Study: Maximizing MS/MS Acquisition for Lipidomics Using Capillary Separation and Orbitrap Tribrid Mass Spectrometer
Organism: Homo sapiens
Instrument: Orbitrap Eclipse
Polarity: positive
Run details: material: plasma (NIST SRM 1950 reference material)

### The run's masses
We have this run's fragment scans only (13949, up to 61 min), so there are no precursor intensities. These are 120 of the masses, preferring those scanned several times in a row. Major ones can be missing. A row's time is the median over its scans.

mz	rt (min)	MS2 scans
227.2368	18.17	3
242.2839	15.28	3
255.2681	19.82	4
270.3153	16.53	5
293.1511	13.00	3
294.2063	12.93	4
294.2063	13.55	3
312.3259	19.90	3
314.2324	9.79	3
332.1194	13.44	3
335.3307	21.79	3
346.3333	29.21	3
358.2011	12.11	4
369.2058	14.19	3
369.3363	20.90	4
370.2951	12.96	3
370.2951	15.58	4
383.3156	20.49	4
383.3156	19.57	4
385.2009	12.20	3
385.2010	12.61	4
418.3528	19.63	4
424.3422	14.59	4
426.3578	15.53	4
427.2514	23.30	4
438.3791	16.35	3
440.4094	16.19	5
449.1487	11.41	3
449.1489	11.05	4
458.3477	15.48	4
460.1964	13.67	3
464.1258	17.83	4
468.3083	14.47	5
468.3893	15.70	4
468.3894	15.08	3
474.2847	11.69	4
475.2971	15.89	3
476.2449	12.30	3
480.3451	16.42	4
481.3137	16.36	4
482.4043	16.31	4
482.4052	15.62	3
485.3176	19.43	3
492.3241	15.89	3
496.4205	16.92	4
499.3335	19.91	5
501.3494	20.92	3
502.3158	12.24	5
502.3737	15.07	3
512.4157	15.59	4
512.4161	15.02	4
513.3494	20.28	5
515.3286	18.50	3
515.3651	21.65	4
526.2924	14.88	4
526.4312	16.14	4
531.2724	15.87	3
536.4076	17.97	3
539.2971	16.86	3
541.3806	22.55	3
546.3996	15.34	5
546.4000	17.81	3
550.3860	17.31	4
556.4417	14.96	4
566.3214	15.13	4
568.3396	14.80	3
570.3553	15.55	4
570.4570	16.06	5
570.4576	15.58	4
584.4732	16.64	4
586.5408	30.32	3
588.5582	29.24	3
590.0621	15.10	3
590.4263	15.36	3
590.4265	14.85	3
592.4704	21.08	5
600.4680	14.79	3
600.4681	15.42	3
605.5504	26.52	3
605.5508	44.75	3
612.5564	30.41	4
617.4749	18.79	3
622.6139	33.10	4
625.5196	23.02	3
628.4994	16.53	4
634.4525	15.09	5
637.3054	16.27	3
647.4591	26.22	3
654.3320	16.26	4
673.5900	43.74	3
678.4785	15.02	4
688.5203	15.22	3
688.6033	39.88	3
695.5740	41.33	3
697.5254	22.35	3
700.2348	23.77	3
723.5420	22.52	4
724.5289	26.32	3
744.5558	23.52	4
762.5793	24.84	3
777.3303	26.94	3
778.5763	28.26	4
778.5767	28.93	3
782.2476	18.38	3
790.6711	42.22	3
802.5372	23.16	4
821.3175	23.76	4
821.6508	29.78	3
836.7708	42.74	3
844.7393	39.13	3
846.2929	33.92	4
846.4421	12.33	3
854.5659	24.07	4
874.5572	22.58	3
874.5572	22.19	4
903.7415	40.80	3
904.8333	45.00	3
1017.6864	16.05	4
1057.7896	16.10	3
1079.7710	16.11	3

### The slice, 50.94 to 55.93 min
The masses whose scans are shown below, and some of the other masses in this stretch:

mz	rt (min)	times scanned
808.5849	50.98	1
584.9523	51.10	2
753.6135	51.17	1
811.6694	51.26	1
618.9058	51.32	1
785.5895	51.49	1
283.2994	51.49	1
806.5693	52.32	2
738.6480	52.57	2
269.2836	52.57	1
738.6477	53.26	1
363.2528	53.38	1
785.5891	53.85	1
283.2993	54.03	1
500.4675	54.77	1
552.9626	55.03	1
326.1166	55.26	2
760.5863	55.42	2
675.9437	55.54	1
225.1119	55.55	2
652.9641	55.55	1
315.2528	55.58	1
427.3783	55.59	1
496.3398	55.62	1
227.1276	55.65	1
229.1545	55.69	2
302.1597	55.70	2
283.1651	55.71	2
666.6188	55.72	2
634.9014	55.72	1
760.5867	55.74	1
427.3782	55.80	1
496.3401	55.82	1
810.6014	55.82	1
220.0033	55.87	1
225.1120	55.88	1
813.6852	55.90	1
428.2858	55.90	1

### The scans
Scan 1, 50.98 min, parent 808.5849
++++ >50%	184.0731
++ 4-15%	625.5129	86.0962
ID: Ion formula probably C44H84NNaO8P+. Estimated probability 0.85. Class: Glycerophospholipids. This ion alone may not settle the call.
Fragment ions: 86.0962 = C5H12N+

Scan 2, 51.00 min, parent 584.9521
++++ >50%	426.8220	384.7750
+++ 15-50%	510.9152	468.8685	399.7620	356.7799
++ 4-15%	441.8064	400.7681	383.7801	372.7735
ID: Reads as inorganic or metal-containing ion. Estimated probability 0.80.

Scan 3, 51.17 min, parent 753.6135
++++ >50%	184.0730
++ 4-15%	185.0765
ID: Formula candidates: C40H86N2O8P+ 0.09. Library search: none.

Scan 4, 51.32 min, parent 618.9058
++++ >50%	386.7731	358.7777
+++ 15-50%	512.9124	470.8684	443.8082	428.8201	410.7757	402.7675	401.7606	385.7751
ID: Reads as inorganic or metal-containing ion. Estimated probability 0.80.

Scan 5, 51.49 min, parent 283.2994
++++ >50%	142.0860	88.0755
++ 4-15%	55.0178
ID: Small ions: 55.0178 C3H3O+. Formula: undetermined. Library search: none.

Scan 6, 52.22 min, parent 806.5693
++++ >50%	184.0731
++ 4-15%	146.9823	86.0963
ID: [M+H]+ of PC 38:6, C46H80NO8P. Estimated probability 0.95.
Fragment ions: 86.0963 = C5H12N+ | 184.0731 = C5H15NO4P+

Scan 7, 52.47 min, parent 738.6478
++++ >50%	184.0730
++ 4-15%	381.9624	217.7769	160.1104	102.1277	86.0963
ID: Small ions: 102.1277 C6H16N+, 86.0963 C5H12N+. Formula: undetermined. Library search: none.

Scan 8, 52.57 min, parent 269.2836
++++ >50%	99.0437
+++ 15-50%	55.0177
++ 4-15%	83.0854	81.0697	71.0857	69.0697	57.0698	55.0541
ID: Ion formula probably C18H37O+. Much of the strong signal is not assigned to this ion.

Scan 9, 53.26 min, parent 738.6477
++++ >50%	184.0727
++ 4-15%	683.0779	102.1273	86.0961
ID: Small ions: 102.1273 C6H16N+, 86.0961 C5H12N+. Formula: undetermined. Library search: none.

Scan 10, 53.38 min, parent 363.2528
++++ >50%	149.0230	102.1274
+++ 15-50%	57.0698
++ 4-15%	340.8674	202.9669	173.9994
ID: Ion formula probably C22H35O4+. Estimated probability 0.86. Class: Benzene and substituted derivatives.
Possible structures for C22H34O4 [M+H]+ (probability): 24% Diisoheptyl phthalate, CC(C)CCCCOC(=O)c1ccccc1C(=O)OCCCCC(C)C | 15% Diheptyl phthalate, CCCCCCCOC(=O)c1ccccc1C(=O)OCCCCCCC | 3% 2-(12-methyltridecoxycarbonyl)benzoic acid, CC(C)CCCCCCCCCCCOC(=O)c1ccccc1C(=O)O | 58% something else
Fragment ions: 57.0698 = C4H9+ | 149.0230 = C8H5O3+

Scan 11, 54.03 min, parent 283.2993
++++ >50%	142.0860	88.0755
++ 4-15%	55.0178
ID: Small ions: 55.0178 C3H3O+. Formula: undetermined. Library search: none.

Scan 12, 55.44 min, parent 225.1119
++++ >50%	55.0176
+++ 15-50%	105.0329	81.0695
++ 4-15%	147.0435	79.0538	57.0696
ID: Likely formula C12H16O4 ([M+H]+, ion C12H17O4+). Estimated probability 0.93.
Possible structures for C12H16O4 [M+H]+ (probability): 10% (2-prop-2-enoyloxycyclohexyl) prop-2-enoate, C=CC(=O)OC1CCCCC1OC(=O)C=C | 8% (4-prop-2-enoyloxycyclohexyl) prop-2-enoate, C=CC(=O)OC1CCC(OC(=O)C=C)CC1 | 3% (3-prop-2-enoyloxycyclohexyl) prop-2-enoate, C=CC(=O)OC1CCCC(OC(=O)C=C)C1 | 79% something else
Fragment ions: 55.0176 = C3H3O+ | 57.0696 = C4H9+ | 79.0538 = C6H7+ | 81.0695 = C6H9+ | 105.0329 = C7H5O+ | 147.0435 = C9H7O2+

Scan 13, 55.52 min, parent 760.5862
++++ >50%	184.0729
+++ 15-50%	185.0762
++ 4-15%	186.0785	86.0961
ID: Lipid: PC 34:1 (C42H82NO8P, [M+H]+).
Fragment ions: 86.0961 = C5H12N+ | 184.0729 = C5H15NO4P+

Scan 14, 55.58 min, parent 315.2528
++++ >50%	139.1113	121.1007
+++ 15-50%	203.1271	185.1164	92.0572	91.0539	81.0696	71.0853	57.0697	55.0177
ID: Formula C18H34O4, ion [M+H]+. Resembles Dibutyl sebacate (CCCCOC(=O)CCCCCCCCC(=O)OCCCC) but not peak for peak; possibly an isomer. (Fatty Acyls).
Fragment ions: 55.0177 = C3H3O+ | 57.0697 = C4H9+ | 81.0696 = C6H9+ | 91.0539 = C7H7+ | 121.1007 = C9H13+ | 139.1113 = C9H15O+ | 185.1164 = C10H17O3+ | 203.1271 = C10H19O4+

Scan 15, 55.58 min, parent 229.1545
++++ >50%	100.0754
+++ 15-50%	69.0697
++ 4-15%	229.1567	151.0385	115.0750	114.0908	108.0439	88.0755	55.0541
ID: Ion formula probably C11H21N2O3+. Estimated probability 0.81.
Fragment ions: 55.0541 = C4H7+ | 69.0697 = C5H9+ | 88.0755 = C4H10NO+ | 100.0754 = C5H10NO+ | 108.0439 = C6H6NO+ | 114.0908 = C6H12NO+ | 115.0750 = C6H11O2+ | 229.1567 = precursor

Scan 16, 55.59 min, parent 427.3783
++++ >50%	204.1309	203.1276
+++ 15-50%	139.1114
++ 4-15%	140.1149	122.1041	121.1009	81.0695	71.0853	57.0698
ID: Likely formula C26H50O4 ([M+H]+, ion C26H51O4+). Estimated probability 0.99. Class: Fatty Acyls.
Fragment ions: 57.0698 = C4H9+ | 71.0853 = C5H11+ | 81.0695 = C6H9+ | 121.1009 = C9H13+ | 139.1114 = C9H15O+ | 203.1276 = C10H19O4+

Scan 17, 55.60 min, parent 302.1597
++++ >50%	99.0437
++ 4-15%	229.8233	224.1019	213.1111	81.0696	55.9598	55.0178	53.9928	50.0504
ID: Likely formula C14H20O6 ([M+NH4]+, ion C14H24NO6+). Estimated probability 0.94.
Fragment ions: 55.0178 = C3H3O+ | 81.0696 = C6H9+ | 99.0437 = C5H7O2+ | 213.1111 = C11H17O4+

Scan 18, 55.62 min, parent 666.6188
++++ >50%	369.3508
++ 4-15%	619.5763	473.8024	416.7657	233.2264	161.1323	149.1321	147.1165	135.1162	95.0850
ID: Level 3: CE 18:2 | C45H76O2 | [M+NH4]+.
Fragment ions: 95.0850 = C7H11+ | 135.1162 = C10H15+ | 147.1165 = C11H15+ | 149.1321 = C11H17+ | 161.1323 = C12H17+ | 233.2264 = C17H29+ | 369.3508 = C27H45+

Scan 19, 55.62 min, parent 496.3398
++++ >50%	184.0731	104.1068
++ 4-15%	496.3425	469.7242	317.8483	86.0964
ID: LPC 16:0, C24H50NO7P, [M+H]+; lysophosphatidylcholine by its class-specific fragments.
Fragment ions: 86.0964 = C5H12N+ | 104.1068 = C5H14NO+ | 184.0731 = C5H15NO4P+ | 496.3425 = precursor

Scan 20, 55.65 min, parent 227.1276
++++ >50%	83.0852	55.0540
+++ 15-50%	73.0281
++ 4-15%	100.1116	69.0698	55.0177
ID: Likely formula C12H18O4 ([M+H]+, ion C12H19O4+). Estimated probability 0.98.
Possible structures for C12H18O4 [M+H]+ (probability): 49% 1,6-Bis(acryloyloxy)hexane, C=CC(=O)OCCCCCCOC(=O)C=C | 7% (3-methyl-5-prop-2-enoyloxypentyl) prop-2-enoate, C=CC(=O)OCCC(C)CCOC(=O)C=C | 4% 2-prop-2-enoyloxyhexyl prop-2-enoate, C=CC(=O)OCC(CCCC)OC(=O)C=C | 4% 5-prop-2-enoyloxyhexyl prop-2-enoate, C=CC(=O)OCCCCC(C)OC(=O)C=C | 36% something else
Fragment ions: 55.0177 = C3H3O+ | 55.0540 = C4H7+ | 69.0698 = C5H9+ | 73.0281 = C3H5O2+ | 83.0852 = C6H11+

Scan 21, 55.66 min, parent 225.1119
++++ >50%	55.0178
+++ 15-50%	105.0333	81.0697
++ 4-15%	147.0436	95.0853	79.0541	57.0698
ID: Composition C12H17O4+; not identified further. Estimated probability 0.99.
Fragment ions: 55.0178 = C3H3O+ | 57.0698 = C4H9+ | 79.0541 = C6H7+ | 81.0697 = C6H9+ | 95.0853 = C7H11+ | 105.0333 = C7H5O+ | 147.0436 = C9H7O2+

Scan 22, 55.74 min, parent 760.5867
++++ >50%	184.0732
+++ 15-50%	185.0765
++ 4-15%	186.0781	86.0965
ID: Lipid: PC 34:1 (C42H82NO8P, [M+H]+).
Fragment ions: 86.0965 = C5H12N+ | 184.0732 = C5H15NO4P+

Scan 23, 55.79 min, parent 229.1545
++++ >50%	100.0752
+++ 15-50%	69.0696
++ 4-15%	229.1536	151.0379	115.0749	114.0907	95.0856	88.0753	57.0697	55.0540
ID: Ion formula probably C11H21N2O3+. Estimated probability 0.81.
Fragment ions: 55.0540 = C4H7+ | 57.0697 = C4H9+ | 69.0696 = C5H9+ | 88.0753 = C4H10NO+ | 95.0856 = C7H11+ | 100.0752 = C5H10NO+ | 114.0907 = C6H12NO+ | 115.0749 = C6H11O2+ | 229.1536 = precursor

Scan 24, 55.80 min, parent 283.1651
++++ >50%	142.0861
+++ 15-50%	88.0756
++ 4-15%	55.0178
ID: Ion formula probably C14H23N2O4+. Estimated probability 0.74.
Fragment ions: 55.0178 = C3H3O+ | 88.0756 = C4H10NO+ | 142.0861 = C7H12NO2+

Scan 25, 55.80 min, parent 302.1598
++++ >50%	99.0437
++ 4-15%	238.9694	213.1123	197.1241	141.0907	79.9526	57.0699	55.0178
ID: Likely formula C14H20O6 ([M+NH4]+, ion C14H24NO6+). Estimated probability 0.96.
Fragment ions: 55.0178 = C3H3O+ | 57.0699 = C4H9+ | 99.0437 = C5H7O2+ | 141.0907 = C8H13O2+ | 213.1123 = C11H17O4+

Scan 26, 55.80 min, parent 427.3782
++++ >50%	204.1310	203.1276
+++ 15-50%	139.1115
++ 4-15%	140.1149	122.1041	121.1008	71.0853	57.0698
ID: Likely formula C26H50O4 ([M+H]+, ion C26H51O4+). Estimated probability 0.99. Class: Fatty Acyls.
Fragment ions: 57.0698 = C4H9+ | 71.0853 = C5H11+ | 121.1008 = C9H13+ | 139.1115 = C9H15O+ | 203.1276 = C10H19O4+

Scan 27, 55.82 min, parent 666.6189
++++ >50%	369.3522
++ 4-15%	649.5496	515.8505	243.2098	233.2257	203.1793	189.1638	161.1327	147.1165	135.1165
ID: Lipid: CE 18:2 (C45H76O2, [M+NH4]+).
Fragment ions: 135.1165 = C10H15+ | 147.1165 = C11H15+ | 161.1327 = C12H17+ | 189.1638 = C14H21+ | 203.1793 = C15H23+ | 233.2257 = C17H29+ | 243.2098 = C18H27+

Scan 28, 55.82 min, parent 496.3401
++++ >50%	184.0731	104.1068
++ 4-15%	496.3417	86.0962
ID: Composition C24H51NO7P+; not identified further. Estimated probability 1.00. Class: Glycerophospholipids.
Fragment ions: 86.0962 = C5H12N+ | 104.1068 = C5H14NO+ | 184.0731 = C5H15NO4P+ | 496.3417 = precursor

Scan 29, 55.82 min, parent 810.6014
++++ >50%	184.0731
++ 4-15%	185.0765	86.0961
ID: phosphatidylcholine; PC 38:4; C46H84NO8P; [M+H]+.
Fragment ions: 86.0961 = C5H12N+ | 184.0731 = C5H15NO4P+

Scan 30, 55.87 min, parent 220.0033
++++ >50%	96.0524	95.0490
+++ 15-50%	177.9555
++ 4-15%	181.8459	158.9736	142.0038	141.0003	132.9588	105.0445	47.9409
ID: Losses from the precursor: C3H6 to 177.9555. Formula: undetermined. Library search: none.

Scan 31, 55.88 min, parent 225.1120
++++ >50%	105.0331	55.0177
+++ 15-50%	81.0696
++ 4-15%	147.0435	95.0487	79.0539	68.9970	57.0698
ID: Composition C12H17O4+; not identified further. Estimated probability 0.99.
Fragment ions: 55.0177 = C3H3O+ | 57.0698 = C4H9+ | 68.9970 = C3HO2+ | 79.0539 = C6H7+ | 81.0696 = C6H9+ | 95.0487 = C6H7O+ | 105.0331 = C7H5O+ | 147.0435 = C9H7O2+

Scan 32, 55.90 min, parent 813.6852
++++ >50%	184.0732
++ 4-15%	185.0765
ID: Lipid: SM 42:2;O2 (C47H93N2O6P, [M+H]+).
Fragment ions: 184.0732 = C5H15NO4P+

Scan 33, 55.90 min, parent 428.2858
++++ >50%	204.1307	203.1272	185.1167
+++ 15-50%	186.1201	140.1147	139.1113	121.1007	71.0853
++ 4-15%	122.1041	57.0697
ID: Small ions: 139.1113 C9H15O+, 121.1007 C9H13+, 71.0853 C5H11+, 57.0697 C4H9+. Formula: undetermined. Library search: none.

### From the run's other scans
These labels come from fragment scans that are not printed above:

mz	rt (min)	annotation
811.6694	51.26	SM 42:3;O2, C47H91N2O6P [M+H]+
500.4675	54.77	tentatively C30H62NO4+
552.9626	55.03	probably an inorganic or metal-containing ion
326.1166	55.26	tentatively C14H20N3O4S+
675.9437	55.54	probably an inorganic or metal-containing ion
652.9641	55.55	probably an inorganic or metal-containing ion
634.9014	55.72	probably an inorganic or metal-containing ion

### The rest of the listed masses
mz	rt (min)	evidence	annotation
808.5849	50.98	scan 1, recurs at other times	tentatively C44H84NNaO8P+ (perhaps background, or a peak's tail)
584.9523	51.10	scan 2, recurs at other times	probably an inorganic or metal-containing ion (perhaps background, or a peak's tail)
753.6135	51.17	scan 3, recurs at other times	unlabelled (perhaps background, or a peak's tail)
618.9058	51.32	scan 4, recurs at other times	probably an inorganic or metal-containing ion (perhaps background, or a peak's tail)
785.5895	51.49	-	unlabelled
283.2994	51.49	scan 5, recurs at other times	unlabelled (perhaps background, or a peak's tail)
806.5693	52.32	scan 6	PC 38:6, C46H80NO8P [M+H]+
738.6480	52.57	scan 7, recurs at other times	unlabelled (perhaps background, or a peak's tail)
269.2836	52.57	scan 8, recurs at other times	tentatively C18H37O+ (the spectrum may be mixed) (perhaps background, or a peak's tail)
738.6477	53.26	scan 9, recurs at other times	unlabelled (perhaps background, or a peak's tail)
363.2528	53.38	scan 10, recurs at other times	tentatively C22H35O4+ (perhaps background, or a peak's tail)
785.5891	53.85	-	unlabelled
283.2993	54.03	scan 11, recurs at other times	unlabelled (perhaps background, or a peak's tail)
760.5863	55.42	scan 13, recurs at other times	PC 34:1, C42H82NO8P [M+H]+ (perhaps background, or a peak's tail)
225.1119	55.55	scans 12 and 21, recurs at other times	probably C12H16O4 [M+H]+ (perhaps background, or a peak's tail)
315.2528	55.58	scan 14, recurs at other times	tentatively Dibutyl sebacate or an isomer, C18H34O4 [M+H]+, usually a lab contaminant (perhaps background, or a peak's tail)
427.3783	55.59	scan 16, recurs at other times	probably C26H50O4 [M+H]+ (perhaps background, or a peak's tail)
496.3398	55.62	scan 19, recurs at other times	LPC 16:0, C24H50NO7P [M+H]+ (perhaps background, or a peak's tail)
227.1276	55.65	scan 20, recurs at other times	probably C12H18O4 [M+H]+ (perhaps background, or a peak's tail)
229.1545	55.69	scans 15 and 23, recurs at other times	tentatively C11H21N2O3+ (perhaps background, or a peak's tail)
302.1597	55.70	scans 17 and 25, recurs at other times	probably C14H20O6 [M+NH4]+ (perhaps background, or a peak's tail)
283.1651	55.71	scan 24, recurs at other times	tentatively C14H23N2O4+ (perhaps background, or a peak's tail)
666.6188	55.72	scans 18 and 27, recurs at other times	CE 18:2, C45H76O2 [M+NH4]+ (perhaps background, or a peak's tail)
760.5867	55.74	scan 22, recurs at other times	PC 34:1, C42H82NO8P [M+H]+ (perhaps background, or a peak's tail)
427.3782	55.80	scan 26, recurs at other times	probably C26H50O4 [M+H]+ (perhaps background, or a peak's tail)
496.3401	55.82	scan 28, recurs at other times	C24H51NO7P+ (perhaps background, or a peak's tail)
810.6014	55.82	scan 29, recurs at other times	PC 38:4, C46H84NO8P [M+H]+ (perhaps background, or a peak's tail)
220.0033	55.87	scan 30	unlabelled
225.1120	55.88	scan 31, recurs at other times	C12H17O4+ (perhaps background, or a peak's tail)
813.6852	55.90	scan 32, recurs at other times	SM 42:2;O2, C47H93N2O6P [M+H]+ (perhaps background, or a peak's tail)
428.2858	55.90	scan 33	unlabelled